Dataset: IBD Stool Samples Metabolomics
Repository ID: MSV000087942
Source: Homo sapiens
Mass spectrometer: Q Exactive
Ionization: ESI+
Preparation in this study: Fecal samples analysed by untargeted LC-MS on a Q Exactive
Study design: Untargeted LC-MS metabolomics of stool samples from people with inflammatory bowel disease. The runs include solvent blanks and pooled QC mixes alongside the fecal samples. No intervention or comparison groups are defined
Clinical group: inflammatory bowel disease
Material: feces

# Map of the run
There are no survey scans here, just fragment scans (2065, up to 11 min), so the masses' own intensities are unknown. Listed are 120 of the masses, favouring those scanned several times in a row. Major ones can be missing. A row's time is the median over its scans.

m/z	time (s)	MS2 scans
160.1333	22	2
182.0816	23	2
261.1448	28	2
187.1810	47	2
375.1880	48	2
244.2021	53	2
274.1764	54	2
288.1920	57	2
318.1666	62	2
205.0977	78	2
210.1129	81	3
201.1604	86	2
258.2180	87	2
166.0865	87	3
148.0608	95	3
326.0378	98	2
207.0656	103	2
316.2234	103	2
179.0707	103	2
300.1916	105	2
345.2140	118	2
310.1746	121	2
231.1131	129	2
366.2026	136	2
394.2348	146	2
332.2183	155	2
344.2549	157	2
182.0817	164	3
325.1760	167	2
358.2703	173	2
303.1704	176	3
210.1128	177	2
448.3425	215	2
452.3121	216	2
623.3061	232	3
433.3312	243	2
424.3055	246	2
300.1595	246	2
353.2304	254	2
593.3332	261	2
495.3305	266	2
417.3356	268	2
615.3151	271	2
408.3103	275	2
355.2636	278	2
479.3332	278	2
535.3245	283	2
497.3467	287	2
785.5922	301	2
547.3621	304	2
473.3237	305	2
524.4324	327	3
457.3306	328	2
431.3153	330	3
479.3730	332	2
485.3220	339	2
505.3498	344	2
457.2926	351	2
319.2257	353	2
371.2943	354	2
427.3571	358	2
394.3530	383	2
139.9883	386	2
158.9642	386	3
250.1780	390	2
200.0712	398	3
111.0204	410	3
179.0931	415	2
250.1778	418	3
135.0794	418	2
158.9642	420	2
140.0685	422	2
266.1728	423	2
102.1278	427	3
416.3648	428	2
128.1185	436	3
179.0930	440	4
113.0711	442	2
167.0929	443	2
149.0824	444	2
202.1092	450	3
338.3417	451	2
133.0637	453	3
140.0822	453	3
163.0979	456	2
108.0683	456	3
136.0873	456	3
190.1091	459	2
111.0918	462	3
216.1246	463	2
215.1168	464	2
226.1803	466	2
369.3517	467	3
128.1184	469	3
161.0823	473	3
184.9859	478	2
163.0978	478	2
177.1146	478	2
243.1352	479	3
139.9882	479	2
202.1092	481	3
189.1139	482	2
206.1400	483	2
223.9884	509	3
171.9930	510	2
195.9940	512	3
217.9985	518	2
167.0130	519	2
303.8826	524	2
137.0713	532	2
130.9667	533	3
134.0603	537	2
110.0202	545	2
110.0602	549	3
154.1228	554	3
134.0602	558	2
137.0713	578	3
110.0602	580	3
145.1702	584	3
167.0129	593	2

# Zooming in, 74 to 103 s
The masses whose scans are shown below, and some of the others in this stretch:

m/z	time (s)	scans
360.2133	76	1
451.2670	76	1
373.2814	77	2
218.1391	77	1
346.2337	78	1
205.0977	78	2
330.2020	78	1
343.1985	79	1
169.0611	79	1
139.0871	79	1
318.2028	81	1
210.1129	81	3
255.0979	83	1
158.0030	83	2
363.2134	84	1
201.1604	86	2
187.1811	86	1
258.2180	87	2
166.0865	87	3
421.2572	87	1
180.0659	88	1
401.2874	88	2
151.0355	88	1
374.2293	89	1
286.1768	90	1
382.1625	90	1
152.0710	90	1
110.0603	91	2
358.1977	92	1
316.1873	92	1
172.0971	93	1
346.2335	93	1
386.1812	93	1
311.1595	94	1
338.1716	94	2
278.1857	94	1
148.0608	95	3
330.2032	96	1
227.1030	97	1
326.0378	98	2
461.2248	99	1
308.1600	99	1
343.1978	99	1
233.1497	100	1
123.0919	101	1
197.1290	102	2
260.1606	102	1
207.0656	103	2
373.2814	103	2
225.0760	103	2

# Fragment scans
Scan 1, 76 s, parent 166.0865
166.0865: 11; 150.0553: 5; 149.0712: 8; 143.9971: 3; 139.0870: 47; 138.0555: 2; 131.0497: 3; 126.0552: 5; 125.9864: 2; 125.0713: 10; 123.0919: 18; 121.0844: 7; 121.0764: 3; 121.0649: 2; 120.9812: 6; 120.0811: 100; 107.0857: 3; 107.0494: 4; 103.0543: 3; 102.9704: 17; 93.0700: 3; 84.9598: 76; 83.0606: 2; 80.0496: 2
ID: Ion formula C9H12NO2+; adduct and structure open. Some main peaks are unassigned, so the spectrum may be mixed.

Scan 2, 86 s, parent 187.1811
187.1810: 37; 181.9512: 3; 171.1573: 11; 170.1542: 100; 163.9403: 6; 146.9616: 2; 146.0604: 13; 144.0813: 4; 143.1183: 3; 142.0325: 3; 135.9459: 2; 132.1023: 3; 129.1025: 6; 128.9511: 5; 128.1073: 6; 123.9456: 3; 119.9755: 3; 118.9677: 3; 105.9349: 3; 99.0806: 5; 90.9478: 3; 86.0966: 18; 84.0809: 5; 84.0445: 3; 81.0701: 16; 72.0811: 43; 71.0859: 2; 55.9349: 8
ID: Formula C10H22N2O, ion [M+H]+. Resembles putrescine-C6:0 (CCCCCC(=O)NCCCCN) but not peak for peak; possibly an isomer.
Peaks:
187.1810 precursor
170.1542 C10H20NO+ (NH3 lost)
128.1073 C7H14NO+ (C3H9N lost)
99.0806 C6H11O+ (C4H12N2 lost)
81.0701 C6H9+
72.0811 C4H10N+
71.0859 C5H11+

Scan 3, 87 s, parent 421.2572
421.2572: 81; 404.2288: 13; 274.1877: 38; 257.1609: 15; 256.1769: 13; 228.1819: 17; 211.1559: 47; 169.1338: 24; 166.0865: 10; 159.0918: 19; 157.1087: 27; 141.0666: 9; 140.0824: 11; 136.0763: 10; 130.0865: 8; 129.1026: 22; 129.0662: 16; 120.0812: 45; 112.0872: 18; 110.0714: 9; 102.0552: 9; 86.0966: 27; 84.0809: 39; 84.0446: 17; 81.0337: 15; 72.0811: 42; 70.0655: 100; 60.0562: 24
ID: C20H33N6O4+; most likely C20H32N6O4 as [M+H]+. No structure assigned. Likely class: Polypeptides.
Structure candidates for C20H32N6O4 [M+H]+, most likely first:
Arg-Val-Phe, CC(C)C(NC(=O)C(N)CCCN=C(N)N)C(=O)NC(Cc1ccccc1)C(=O)O, p=49%
other, p=51%
Peaks:
421.2572 precursor
404.2288 C20H30N5O4+ (NH3 lost)
274.1877 C11H24N5O3+
257.1609 C11H21N4O3+
256.1769 C11H22N5O2+
228.1819 C10H22N5O+
211.1559 C10H19N4O+
169.1338 C9H17N2O+
166.0865 C9H12NO2+
159.0918 C10H11N2+
157.1087 C6H13N4O+
141.0666 C6H9N2O2+
140.0824 C6H10N3O+
136.0763 C8H10NO+
130.0865 C6H12NO2+
129.1026 C6H13N2O+
129.0662 C5H9N2O2+
120.0812 C8H10N+
112.0872 C5H10N3+
110.0714 C5H8N3+
102.0552 C4H8NO2+
86.0966 C5H12N+
84.0809 C5H10N+
84.0446 C4H6NO+
81.0337 C5H5O+
72.0811 C4H10N+
70.0655 C4H8N+

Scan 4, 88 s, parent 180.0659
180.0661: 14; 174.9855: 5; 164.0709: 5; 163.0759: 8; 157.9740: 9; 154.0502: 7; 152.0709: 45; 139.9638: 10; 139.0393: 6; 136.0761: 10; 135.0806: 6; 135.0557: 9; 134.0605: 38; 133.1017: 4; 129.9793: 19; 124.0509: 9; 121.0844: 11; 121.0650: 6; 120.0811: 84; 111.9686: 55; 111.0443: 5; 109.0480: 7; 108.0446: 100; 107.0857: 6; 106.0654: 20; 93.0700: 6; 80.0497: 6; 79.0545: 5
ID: Ion formula C9H10NO3+; adduct and structure open.
Structure candidates, most likely first:
2-[2-formyl-5-(hydroxymethyl)pyrrol-1-yl]propanoic acid, CC(C(=O)O)n1c(C=O)ccc1CO as [M+H-H2O]+ (in silico), p=12%
CC1C(=O)OCc2ccc(C=O)n21 as [M+H]+, p=8%
other, p=80%
Peaks:
180.0661 precursor
154.0502 C7H8NO3+ (C2H2 lost)
152.0709 C8H10NO2+ (CO lost)
139.0393 C7H7O3+ (C2H3N lost)
136.0761 C8H10NO+ (CO2 lost)
134.0605 C8H8NO+ (CH2O2 lost)
121.0650 C8H9O+ (CHNO2 lost)
111.0443 C6H7O2+ (C3H3NO lost)
108.0446 C6H6NO+ (C3H4O2 lost)
106.0654 C7H8N+ (C2H2O3 lost)
93.0700 C7H9+ (C2HNO3 lost)
80.0497 C5H6N+
79.0545 C6H7+

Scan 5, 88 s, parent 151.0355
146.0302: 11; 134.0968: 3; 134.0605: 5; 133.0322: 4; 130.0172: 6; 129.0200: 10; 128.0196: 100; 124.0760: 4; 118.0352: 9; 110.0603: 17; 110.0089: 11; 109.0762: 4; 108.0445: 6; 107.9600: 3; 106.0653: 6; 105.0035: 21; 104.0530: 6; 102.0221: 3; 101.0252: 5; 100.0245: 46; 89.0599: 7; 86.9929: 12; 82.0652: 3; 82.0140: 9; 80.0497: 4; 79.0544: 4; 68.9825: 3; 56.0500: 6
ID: Probably not a sample metabolite as such: magnesium adduct ion, MgC5H7N2O2+.

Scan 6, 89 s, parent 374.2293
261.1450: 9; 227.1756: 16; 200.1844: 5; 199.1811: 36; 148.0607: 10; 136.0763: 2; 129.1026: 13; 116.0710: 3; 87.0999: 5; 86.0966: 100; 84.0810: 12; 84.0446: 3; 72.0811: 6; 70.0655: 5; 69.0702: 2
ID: [M+H]+ of C17H31N3O6; a weak lead is Ile-Ile-Glu, CCC(C)C(N)C(=O)NC(C(=O)NC(CCC(=O)O)C(=O)O)C(C)CC or something close to it.
Structure candidates for C17H31N3O6 [M+H]+, most likely first:
Ile-Ile-Glu, CCC(C)C(N)C(=O)NC(C(=O)NC(CCC(=O)O)C(=O)O)C(C)CC, p=16%
Leu-Leu-Glu, CC(C)CC(N)C(=O)NC(CC(C)C)C(=O)NC(CCC(=O)O)C(=O)O, p=10%
Ile-Leu-Glu, CCC(C)C(N)C(=O)NC(CC(C)C)C(=O)NC(CCC(=O)O)C(=O)O, p=7%
Leu-Ile-Glu, CCC(C)C(NC(=O)C(N)CC(C)C)C(=O)NC(CCC(=O)O)C(=O)O, p=5%
other, p=62%
Peaks:
261.1450 C11H21N2O5+
227.1756 C12H23N2O2+
199.1811 C11H23N2O+
148.0607 C5H10NO4+
129.1026 C6H13N2O+
86.0966 C5H12N+
84.0810 C5H10N+
72.0811 C4H10N+
70.0655 C4H8N+

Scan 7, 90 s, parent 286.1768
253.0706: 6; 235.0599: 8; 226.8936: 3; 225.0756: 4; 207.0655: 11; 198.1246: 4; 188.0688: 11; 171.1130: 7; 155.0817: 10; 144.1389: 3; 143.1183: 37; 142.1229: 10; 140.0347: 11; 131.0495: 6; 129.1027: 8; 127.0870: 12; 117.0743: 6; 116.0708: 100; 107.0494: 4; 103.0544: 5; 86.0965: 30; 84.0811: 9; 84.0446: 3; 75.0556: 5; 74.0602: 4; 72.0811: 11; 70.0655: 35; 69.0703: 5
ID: C13H24N3O4+; most likely C13H23N3O4 as [M+H]+. No structure assigned. Likely class: Carboxylic acids and derivatives.
Structure candidates for C13H23N3O4 [M+H]+, most likely first:
Gly-Ile-Pro, CCC(C)C(NC(=O)CN)C(=O)N1CCCC1C(=O)O, p=46%
Gly-Leu-Pro, CC(C)CC(NC(=O)CN)C(=O)N1CCCC1C(=O)O, p=4%
other, p=50%
Peaks:
171.1130 C8H15N2O2+
155.0817 C7H11N2O2+
143.1183 C7H15N2O+
142.1229 C8H16NO+
140.0347 C6H6NO3+
131.0495 C9H7O+
129.1027 C6H13N2O+
127.0870 C6H11N2O+
116.0708 C5H10NO2+
103.0544 C8H7+
86.0965 C5H12N+
84.0811 C5H10N+
75.0556 C2H7N2O+
72.0811 C4H10N+
70.0655 C4H8N+
69.0703 C5H9+

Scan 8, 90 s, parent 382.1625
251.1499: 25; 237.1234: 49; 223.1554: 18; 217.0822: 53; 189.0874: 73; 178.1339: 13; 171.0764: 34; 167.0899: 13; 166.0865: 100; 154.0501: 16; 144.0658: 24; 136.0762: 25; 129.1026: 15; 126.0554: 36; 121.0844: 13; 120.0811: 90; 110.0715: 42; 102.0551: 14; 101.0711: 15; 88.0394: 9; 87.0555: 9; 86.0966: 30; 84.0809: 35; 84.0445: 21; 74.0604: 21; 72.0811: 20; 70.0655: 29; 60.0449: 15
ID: C17H24N3O7+; most likely C17H23N3O7 as [M+H]+. No structure assigned.
Structure candidates for C17H23N3O7 [M+H]+, most likely first:
Ser-Glu-Phe, NC(CO)C(=O)NC(CCC(=O)O)C(=O)NC(Cc1ccccc1)C(=O)O, p=48%
other, p=52%
Peaks:
237.1234 C12H17N2O3+
217.0822 C8H13N2O5+
189.0874 C7H13N2O4+
178.1339 C10H16N3+
171.0764 C7H11N2O3+
166.0865 C9H12NO2+
154.0501 C7H8NO3+
144.0658 C6H10NO3+
136.0762 C8H10NO+
129.1026 C6H13N2O+
126.0554 C6H8NO2+
120.0811 C8H10N+
110.0715 C5H8N3+
102.0551 C4H8NO2+
101.0711 C4H9N2O+
88.0394 C3H6NO2+
87.0555 C3H7N2O+
86.0966 C5H12N+
84.0809 C5H10N+
84.0445 C4H6NO+
74.0604 C3H8NO+
72.0811 C4H10N+
70.0655 C4H8N+
60.0449 C2H6NO+

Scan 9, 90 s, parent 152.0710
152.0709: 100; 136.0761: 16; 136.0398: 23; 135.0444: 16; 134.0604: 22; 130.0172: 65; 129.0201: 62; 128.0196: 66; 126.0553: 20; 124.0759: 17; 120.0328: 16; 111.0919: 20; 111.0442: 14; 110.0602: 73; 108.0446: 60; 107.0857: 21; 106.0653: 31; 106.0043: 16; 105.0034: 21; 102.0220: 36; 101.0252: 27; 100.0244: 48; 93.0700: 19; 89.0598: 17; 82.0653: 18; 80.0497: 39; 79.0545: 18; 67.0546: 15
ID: Ion formula C8H10NO2+; adduct and structure open. May be an in-source fragment.
Peaks:
152.0709 precursor
136.0398 C7H6NO2+ (CH4 lost)
135.0444 C8H7O2+ (NH3 lost)
134.0604 C8H8NO+ (H2O lost)
126.0553 C6H8NO2+ (C2H2 lost)
124.0759 C7H10NO+ (CO lost)
111.0442 C6H7O2+ (C2H3N lost)
110.0602 C6H8NO+ (C2H2O lost)
108.0446 C6H6NO+ (C2H4O lost)
106.0653 C7H8N+ (CH2O2 lost)
93.0700 C7H9+ (CHNO2 lost)
82.0653 C5H8N+ (C3H2O2 lost)
80.0497 C5H6N+ (C3H4O2 lost)
79.0545 C6H7+ (C2H3NO2 lost)
67.0546 C5H7+ (C3H3NO2 lost)

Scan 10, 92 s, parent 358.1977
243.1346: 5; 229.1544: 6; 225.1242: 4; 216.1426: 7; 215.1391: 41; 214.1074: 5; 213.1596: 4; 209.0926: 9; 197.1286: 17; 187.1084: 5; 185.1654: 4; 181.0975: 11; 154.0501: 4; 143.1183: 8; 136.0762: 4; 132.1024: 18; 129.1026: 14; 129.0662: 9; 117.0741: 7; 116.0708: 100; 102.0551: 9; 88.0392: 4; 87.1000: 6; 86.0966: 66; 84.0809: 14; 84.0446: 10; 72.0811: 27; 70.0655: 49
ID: [M+H]+ of C16H27N3O6; a weak lead is Glu-Ile-Pro, CCC(C)C(NC(=O)C(N)CCC(=O)O)C(=O)N1CCCC1C(=O)O or something close to it. Likely class: Carboxylic acids and derivatives.
Structure candidates for C16H27N3O6 [M+H]+, most likely first:
Glu-Ile-Pro, CCC(C)C(NC(=O)C(N)CCC(=O)O)C(=O)N1CCCC1C(=O)O, p=24%
Glu-Leu-Pro, CC(C)CC(NC(=O)C(N)CCC(=O)O)C(=O)N1CCCC1C(=O)O, p=11%
other, p=65%
Peaks:
243.1346 C11H19N2O4+
229.1544 C11H21N2O3+
225.1242 C11H17N2O3+
215.1391 C10H19N2O3+
214.1074 C10H16NO4+
213.1596 C11H21N2O2+
209.0926 C10H13N2O3+
197.1286 C10H17N2O2+
187.1084 C8H15N2O3+
185.1654 C10H21N2O+
181.0975 C9H13N2O2+
154.0501 C7H8NO3+
143.1183 C7H15N2O+
132.1024 C6H14NO2+
129.1026 C6H13N2O+
129.0662 C5H9N2O2+
116.0708 C5H10NO2+
102.0551 C4H8NO2+
88.0392 C3H6NO2+
86.0966 C5H12N+
84.0809 C5H10N+
84.0446 C4H6NO+
72.0811 C4H10N+
70.0655 C4H8N+

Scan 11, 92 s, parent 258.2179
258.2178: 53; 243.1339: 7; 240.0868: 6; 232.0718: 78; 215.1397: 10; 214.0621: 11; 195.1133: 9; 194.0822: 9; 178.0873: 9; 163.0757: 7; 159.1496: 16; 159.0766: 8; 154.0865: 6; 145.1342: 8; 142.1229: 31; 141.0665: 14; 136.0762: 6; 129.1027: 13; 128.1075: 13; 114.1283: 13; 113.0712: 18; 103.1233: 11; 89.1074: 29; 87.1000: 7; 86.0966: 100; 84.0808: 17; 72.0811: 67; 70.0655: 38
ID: C13H28N3O2+; most likely C13H27N3O2 as [M+H]+. No structure assigned. Likely class: Carboxylic acids and derivatives. A better scan would help confirm this.
Structure candidates for C13H27N3O2 [M+H]+, most likely first:
CC(=O)NC(CC(C)C)C(=O)NCCCCCN (in silico), p=8%
CCC(C)C(NC(C)=O)C(=O)NCCCCCN (in silico), p=6%
other, p=86%
Peaks:
258.2178 precursor
159.1496 C8H19N2O+ (C5H9NO lost)
145.1342 C7H17N2O+
142.1229 C8H16NO+
141.0665 C6H9N2O2+
136.0762 C8H10NO+
129.1027 C6H13N2O+
128.1075 C7H14NO+
114.1283 C7H16N+
113.0712 C5H9N2O+
103.1233 C5H15N2+
89.1074 C4H13N2+
86.0966 C5H12N+
84.0808 C5H10N+
72.0811 C4H10N+
70.0655 C4H8N+

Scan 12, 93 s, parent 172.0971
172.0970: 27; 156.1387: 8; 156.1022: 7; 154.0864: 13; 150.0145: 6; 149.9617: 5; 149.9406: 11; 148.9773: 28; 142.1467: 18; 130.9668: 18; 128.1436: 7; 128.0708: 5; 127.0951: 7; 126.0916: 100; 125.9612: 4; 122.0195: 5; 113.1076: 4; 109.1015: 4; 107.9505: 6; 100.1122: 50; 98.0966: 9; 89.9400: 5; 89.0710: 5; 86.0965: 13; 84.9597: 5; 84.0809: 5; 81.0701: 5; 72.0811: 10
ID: Ion formula C8H14NO3+; adduct and structure open.
Peaks:
172.0970 precursor
154.0864 C8H12NO2+ (H2O lost)
128.0708 C6H10NO2+ (C2H4O lost)
126.0916 C7H12NO+ (CH2O2 lost)
100.1122 C6H14N+ (C2O3 lost)
98.0966 C6H12N+ (C2H2O3 lost)
86.0965 C5H12N+ (C3H2O3 lost)
84.0809 C5H10N+ (C3H4O3 lost)
81.0701 C6H9+ (C2H5NO3 lost)
72.0811 C4H10N+

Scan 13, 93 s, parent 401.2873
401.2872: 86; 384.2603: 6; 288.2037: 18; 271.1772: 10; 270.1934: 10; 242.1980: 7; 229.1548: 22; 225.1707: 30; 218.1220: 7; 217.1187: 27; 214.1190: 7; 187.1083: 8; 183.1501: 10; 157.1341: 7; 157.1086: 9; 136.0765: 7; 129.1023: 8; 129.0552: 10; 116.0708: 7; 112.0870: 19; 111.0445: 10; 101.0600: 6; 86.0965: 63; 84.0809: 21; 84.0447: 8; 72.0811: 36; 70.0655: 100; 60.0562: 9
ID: C18H37N6O4+; most likely C18H36N6O4 as [M+H]+. No structure assigned. Likely class: Polypeptides.
Structure candidates for C18H36N6O4 [M+H]+, most likely first:
Arg-Ile-Ile, CCC(C)C(NC(=O)C(NC(=O)C(N)CCCN=C(N)N)C(C)CC)C(=O)O, p=8%
Arg-Ile-Leu, CCC(C)C(NC(=O)C(N)CCCN=C(N)N)C(=O)NC(CC(C)C)C(=O)O, p=4%
Arg-Leu-Ile, CCC(C)C(NC(=O)C(CC(C)C)NC(=O)C(N)CCCN=C(N)N)C(=O)O, p=4%
other, p=84%
Peaks:
401.2872 precursor
384.2603 C18H34N5O4+ (NH3 lost)
288.2037 C12H26N5O3+
271.1772 C12H23N4O3+
270.1934 C12H24N5O2+
242.1980 C11H24N5O+
229.1548 C11H21N2O3+
225.1707 C11H21N4O+
217.1187 C9H17N2O4+
214.1190 C9H16N3O3+
187.1083 C8H15N2O3+
183.1501 C10H19N2O+
157.1341 C8H17N2O+
157.1086 C6H13N4O+
136.0765 C8H10NO+
129.1023 C6H13N2O+
129.0552 C6H9O3+
116.0708 C5H10NO2+
112.0870 C5H10N3+
111.0445 C6H7O2+
101.0600 C5H9O2+
86.0965 C5H12N+
84.0809 C5H10N+
84.0447 C4H6NO+
72.0811 C4H10N+
70.0655 C4H8N+

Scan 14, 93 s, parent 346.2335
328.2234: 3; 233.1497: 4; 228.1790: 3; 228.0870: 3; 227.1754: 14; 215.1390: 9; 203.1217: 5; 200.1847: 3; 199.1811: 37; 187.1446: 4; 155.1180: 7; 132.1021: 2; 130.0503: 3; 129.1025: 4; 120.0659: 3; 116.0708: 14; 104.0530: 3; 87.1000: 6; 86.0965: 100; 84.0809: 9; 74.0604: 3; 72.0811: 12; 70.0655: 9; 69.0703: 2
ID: [M+H]+ of C16H31N3O5; a weak lead is Leu-Leu-Thr, CC(C)CC(N)C(=O)NC(CC(C)C)C(=O)NC(C(=O)O)C(C)O or something close to it. Likely class: Polypeptides.
Peaks:
227.1754 C12H23N2O2+
215.1390 C10H19N2O3+
199.1811 C11H23N2O+
155.1180 C8H15N2O+
116.0708 C5H10NO2+
86.0965 C5H12N+
84.0809 C5H10N+
72.0811 C4H10N+
70.0655 C4H8N+

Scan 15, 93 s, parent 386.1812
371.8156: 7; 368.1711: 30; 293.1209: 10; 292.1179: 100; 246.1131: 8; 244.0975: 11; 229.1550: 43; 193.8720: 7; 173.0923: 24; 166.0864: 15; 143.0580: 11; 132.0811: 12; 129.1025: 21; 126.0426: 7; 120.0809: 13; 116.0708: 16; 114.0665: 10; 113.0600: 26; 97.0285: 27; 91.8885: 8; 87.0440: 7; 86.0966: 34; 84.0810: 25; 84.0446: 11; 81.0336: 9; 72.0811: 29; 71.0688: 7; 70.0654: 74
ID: C18H28NO8+; most likely C18H27NO8 as [M+H]+. No structure assigned. Likely class: Carboxylic acids and derivatives.
Peaks:
368.1711 C18H26NO7+ (H2O lost)
292.1179 C15H18NO5+
166.0864 C9H12NO2+
132.0811 C9H10N+
120.0809 C8H10N+
116.0708 C5H10NO2+
113.0600 C6H9O2+
97.0285 C5H5O2+
87.0440 C4H7O2+
86.0966 C5H12N+
84.0810 C5H10N+
84.0446 C4H6NO+
81.0336 C5H5O+
72.0811 C4H10N+
70.0654 C4H8N+

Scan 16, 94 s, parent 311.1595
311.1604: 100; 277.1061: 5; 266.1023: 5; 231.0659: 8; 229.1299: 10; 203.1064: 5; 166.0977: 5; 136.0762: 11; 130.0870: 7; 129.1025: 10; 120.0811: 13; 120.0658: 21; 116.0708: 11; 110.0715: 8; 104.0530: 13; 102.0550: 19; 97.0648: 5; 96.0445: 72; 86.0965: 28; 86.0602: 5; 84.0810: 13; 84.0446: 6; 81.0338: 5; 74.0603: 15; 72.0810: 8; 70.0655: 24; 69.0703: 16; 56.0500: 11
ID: Best ion formula, uncertain: C15H23N2O5+. This ion alone may not settle the call.
Peaks:
311.1604 precursor
266.1023 C13H16NO5+ (C2H7N lost)
203.1064 C13H15O2+
136.0762 C8H10NO+
130.0870 C6H12NO2+
129.1025 C6H13N2O+
120.0811 C8H10N+
120.0658 C4H10NO3+
116.0708 C5H10NO2+
102.0550 C4H8NO2+
97.0648 C6H9O+
96.0445 C5H6NO+
86.0965 C5H12N+
86.0602 C4H8NO+
84.0810 C5H10N+
84.0446 C4H6NO+
81.0338 C5H5O+
74.0603 C3H8NO+
72.0810 C4H10N+
70.0655 C4H8N+
69.0703 C5H9+
56.0500 C3H6N+

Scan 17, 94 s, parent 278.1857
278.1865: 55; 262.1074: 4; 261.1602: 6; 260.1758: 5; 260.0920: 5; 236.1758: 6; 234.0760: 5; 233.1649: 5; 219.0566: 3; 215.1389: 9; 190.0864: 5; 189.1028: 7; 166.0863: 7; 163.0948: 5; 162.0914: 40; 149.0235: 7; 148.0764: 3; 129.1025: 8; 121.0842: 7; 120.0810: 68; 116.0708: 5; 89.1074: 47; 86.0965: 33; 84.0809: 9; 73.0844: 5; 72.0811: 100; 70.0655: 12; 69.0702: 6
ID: [M+H]+ of C15H23N3O2, probably 2-acetamido-N-(4-aminobutyl)-3-phenylpropanamide, CC(=O)NC(Cc1ccccc1)C(=O)NCCCCN. Likely class: Carboxylic acids and derivatives.
Structure candidates for C15H23N3O2 [M+H]+, most likely first:
2-acetamido-N-(4-aminobutyl)-3-phenylpropanamide, CC(=O)NC(Cc1ccccc1)C(=O)NCCCCN, p=73%
other, p=27%
Peaks:
278.1865 precursor
261.1602 C15H21N2O2+ (NH3 lost)
260.1758 C15H22N3O+ (H2O lost)
236.1758 C13H22N3O+ (C2H2O lost)
233.1649 C14H21N2O+ (CH3NO lost)
190.0864 C11H12NO2+ from *C(=O)C(Cc1ccccc1)NC(C)=O
189.1028 C11H13N2O+ (C4H11NO lost)
166.0863 C9H12NO2+
162.0914 C10H12NO+ from *C(Cc1ccccc1)NC(C)=O
129.1025 C6H13N2O+
120.0810 C8H10N+ phenylalanine immonium
116.0708 C5H10NO2+
89.1074 C4H13N2+ from *NCCCCN
86.0965 C5H12N+
84.0809 C5H10N+
72.0811 C4H10N+ from *CCCCN
70.0655 C4H8N+
69.0702 C5H9+

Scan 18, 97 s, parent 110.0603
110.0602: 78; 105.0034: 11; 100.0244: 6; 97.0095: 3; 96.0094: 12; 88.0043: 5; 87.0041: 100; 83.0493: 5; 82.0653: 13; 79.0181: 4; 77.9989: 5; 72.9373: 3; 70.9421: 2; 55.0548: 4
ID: Best ion formula, uncertain: C6H8NO+. A better scan would help confirm this. Some main peaks are unassigned, so the spectrum may be mixed.

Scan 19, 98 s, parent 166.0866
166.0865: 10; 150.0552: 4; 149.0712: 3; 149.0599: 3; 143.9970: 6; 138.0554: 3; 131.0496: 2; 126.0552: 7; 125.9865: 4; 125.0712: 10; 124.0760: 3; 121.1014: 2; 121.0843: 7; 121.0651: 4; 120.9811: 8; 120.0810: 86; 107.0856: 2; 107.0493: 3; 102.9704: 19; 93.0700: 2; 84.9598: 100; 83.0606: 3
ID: Ion formula C9H12NO2+; adduct and structure open. Some main peaks are unassigned, so the spectrum may be mixed.

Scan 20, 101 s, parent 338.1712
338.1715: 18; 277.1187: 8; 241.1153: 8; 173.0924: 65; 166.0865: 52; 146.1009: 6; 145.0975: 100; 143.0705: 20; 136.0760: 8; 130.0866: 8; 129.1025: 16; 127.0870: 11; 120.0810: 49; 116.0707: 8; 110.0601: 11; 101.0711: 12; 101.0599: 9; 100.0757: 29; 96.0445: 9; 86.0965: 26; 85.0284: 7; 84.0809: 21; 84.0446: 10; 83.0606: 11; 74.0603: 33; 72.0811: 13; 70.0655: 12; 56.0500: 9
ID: [M+H]+ of C16H23N3O5; a weak lead is Thr-Ala-Phe, CC(NC(=O)C(N)C(C)O)C(=O)NC(Cc1ccccc1)C(=O)O or something close to it.
Structure candidates for C16H23N3O5 [M+H]+, most likely first:
Thr-Ala-Phe, CC(NC(=O)C(N)C(C)O)C(=O)NC(Cc1ccccc1)C(=O)O, p=27%
Ala-Thr-Phe, CC(N)C(=O)NC(C(=O)NC(Cc1ccccc1)C(=O)O)C(C)O, p=5%
other, p=68%
Peaks:
338.1715 precursor
277.1187 C14H17N2O4+ (C2H7NO lost)
173.0924 C7H13N2O3+
166.0865 C9H12NO2+
145.0975 C6H13N2O2+
143.0705 C7H11O3+
136.0760 C8H10NO+
130.0866 C6H12NO2+
129.1025 C6H13N2O+
127.0870 C6H11N2O+
120.0810 C8H10N+
116.0707 C5H10NO2+
110.0601 C6H8NO+
101.0711 C4H9N2O+
101.0599 C5H9O2+
100.0757 C5H10NO+
96.0445 C5H6NO+
86.0965 C5H12N+
85.0284 C4H5O2+
84.0809 C5H10N+
84.0446 C4H6NO+
83.0606 C4H7N2+
74.0603 C3H8NO+
72.0811 C4H10N+
70.0655 C4H8N+
56.0500 C3H6N+

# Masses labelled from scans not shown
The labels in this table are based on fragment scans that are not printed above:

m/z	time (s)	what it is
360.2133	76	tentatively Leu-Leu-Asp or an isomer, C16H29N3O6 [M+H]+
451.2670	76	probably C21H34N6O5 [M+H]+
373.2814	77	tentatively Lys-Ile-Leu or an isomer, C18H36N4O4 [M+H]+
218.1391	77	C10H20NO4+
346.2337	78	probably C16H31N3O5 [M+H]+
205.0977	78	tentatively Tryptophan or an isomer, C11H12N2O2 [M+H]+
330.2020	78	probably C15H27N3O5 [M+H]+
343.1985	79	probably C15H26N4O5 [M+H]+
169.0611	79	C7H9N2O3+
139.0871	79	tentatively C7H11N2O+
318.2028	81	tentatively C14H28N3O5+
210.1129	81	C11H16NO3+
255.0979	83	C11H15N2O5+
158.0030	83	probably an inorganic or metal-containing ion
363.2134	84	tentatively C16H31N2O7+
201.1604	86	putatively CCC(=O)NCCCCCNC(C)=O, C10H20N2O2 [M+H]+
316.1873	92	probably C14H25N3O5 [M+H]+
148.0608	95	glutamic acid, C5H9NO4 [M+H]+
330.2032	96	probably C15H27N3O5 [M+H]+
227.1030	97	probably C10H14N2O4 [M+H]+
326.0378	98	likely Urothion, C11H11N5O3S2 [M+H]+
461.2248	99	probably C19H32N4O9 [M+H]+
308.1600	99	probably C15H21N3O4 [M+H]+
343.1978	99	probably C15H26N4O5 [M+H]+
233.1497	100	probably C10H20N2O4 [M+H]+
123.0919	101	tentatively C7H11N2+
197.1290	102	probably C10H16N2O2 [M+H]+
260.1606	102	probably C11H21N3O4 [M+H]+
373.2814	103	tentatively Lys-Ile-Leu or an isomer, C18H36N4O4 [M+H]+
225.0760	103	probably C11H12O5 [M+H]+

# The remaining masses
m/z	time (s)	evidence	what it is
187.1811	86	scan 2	tentatively putrescine-C6:0 or an isomer, C10H22N2O [M+H]+
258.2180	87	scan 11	probably C13H27N3O2 [M+H]+
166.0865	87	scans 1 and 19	probably C9H12NO2+ (the spectrum may be mixed)
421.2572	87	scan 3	probably C20H32N6O4 [M+H]+
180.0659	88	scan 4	C9H10NO3+
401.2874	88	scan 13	probably C18H36N6O4 [M+H]+
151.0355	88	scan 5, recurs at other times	probably a magnesium adduct ion (perhaps background, or a peak's tail)
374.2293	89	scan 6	tentatively Ile-Ile-Glu or an isomer, C17H31N3O6 [M+H]+
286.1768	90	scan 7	probably C13H23N3O4 [M+H]+
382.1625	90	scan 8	probably C17H23N3O7 [M+H]+
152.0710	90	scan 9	C8H10NO2+
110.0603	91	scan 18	tentatively C6H8NO+ (the spectrum may be mixed)
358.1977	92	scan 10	tentatively Glu-Ile-Pro or an isomer, C16H27N3O6 [M+H]+
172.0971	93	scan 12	C8H14NO3+
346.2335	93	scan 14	tentatively Leu-Leu-Thr or an isomer, C16H31N3O5 [M+H]+
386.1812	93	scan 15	probably C18H27NO8 [M+H]+
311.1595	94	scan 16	tentatively C15H23N2O5+
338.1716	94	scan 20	tentatively Thr-Ala-Phe or an isomer, C16H23N3O5 [M+H]+
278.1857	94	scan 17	likely 2-acetamido-N-(4-aminobutyl)-3-phenylpropanamide, C15H23N3O2 [M+H]+
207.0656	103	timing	probably [M+H-H2O]+ of the molecule that gives 225.0760 (C11H12O5)

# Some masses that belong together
- At 103 s, 2 masses probably come from one molecule, C11H12O5: 225.0760 [M+H]+ and 207.0656 [M+H-H2O]+.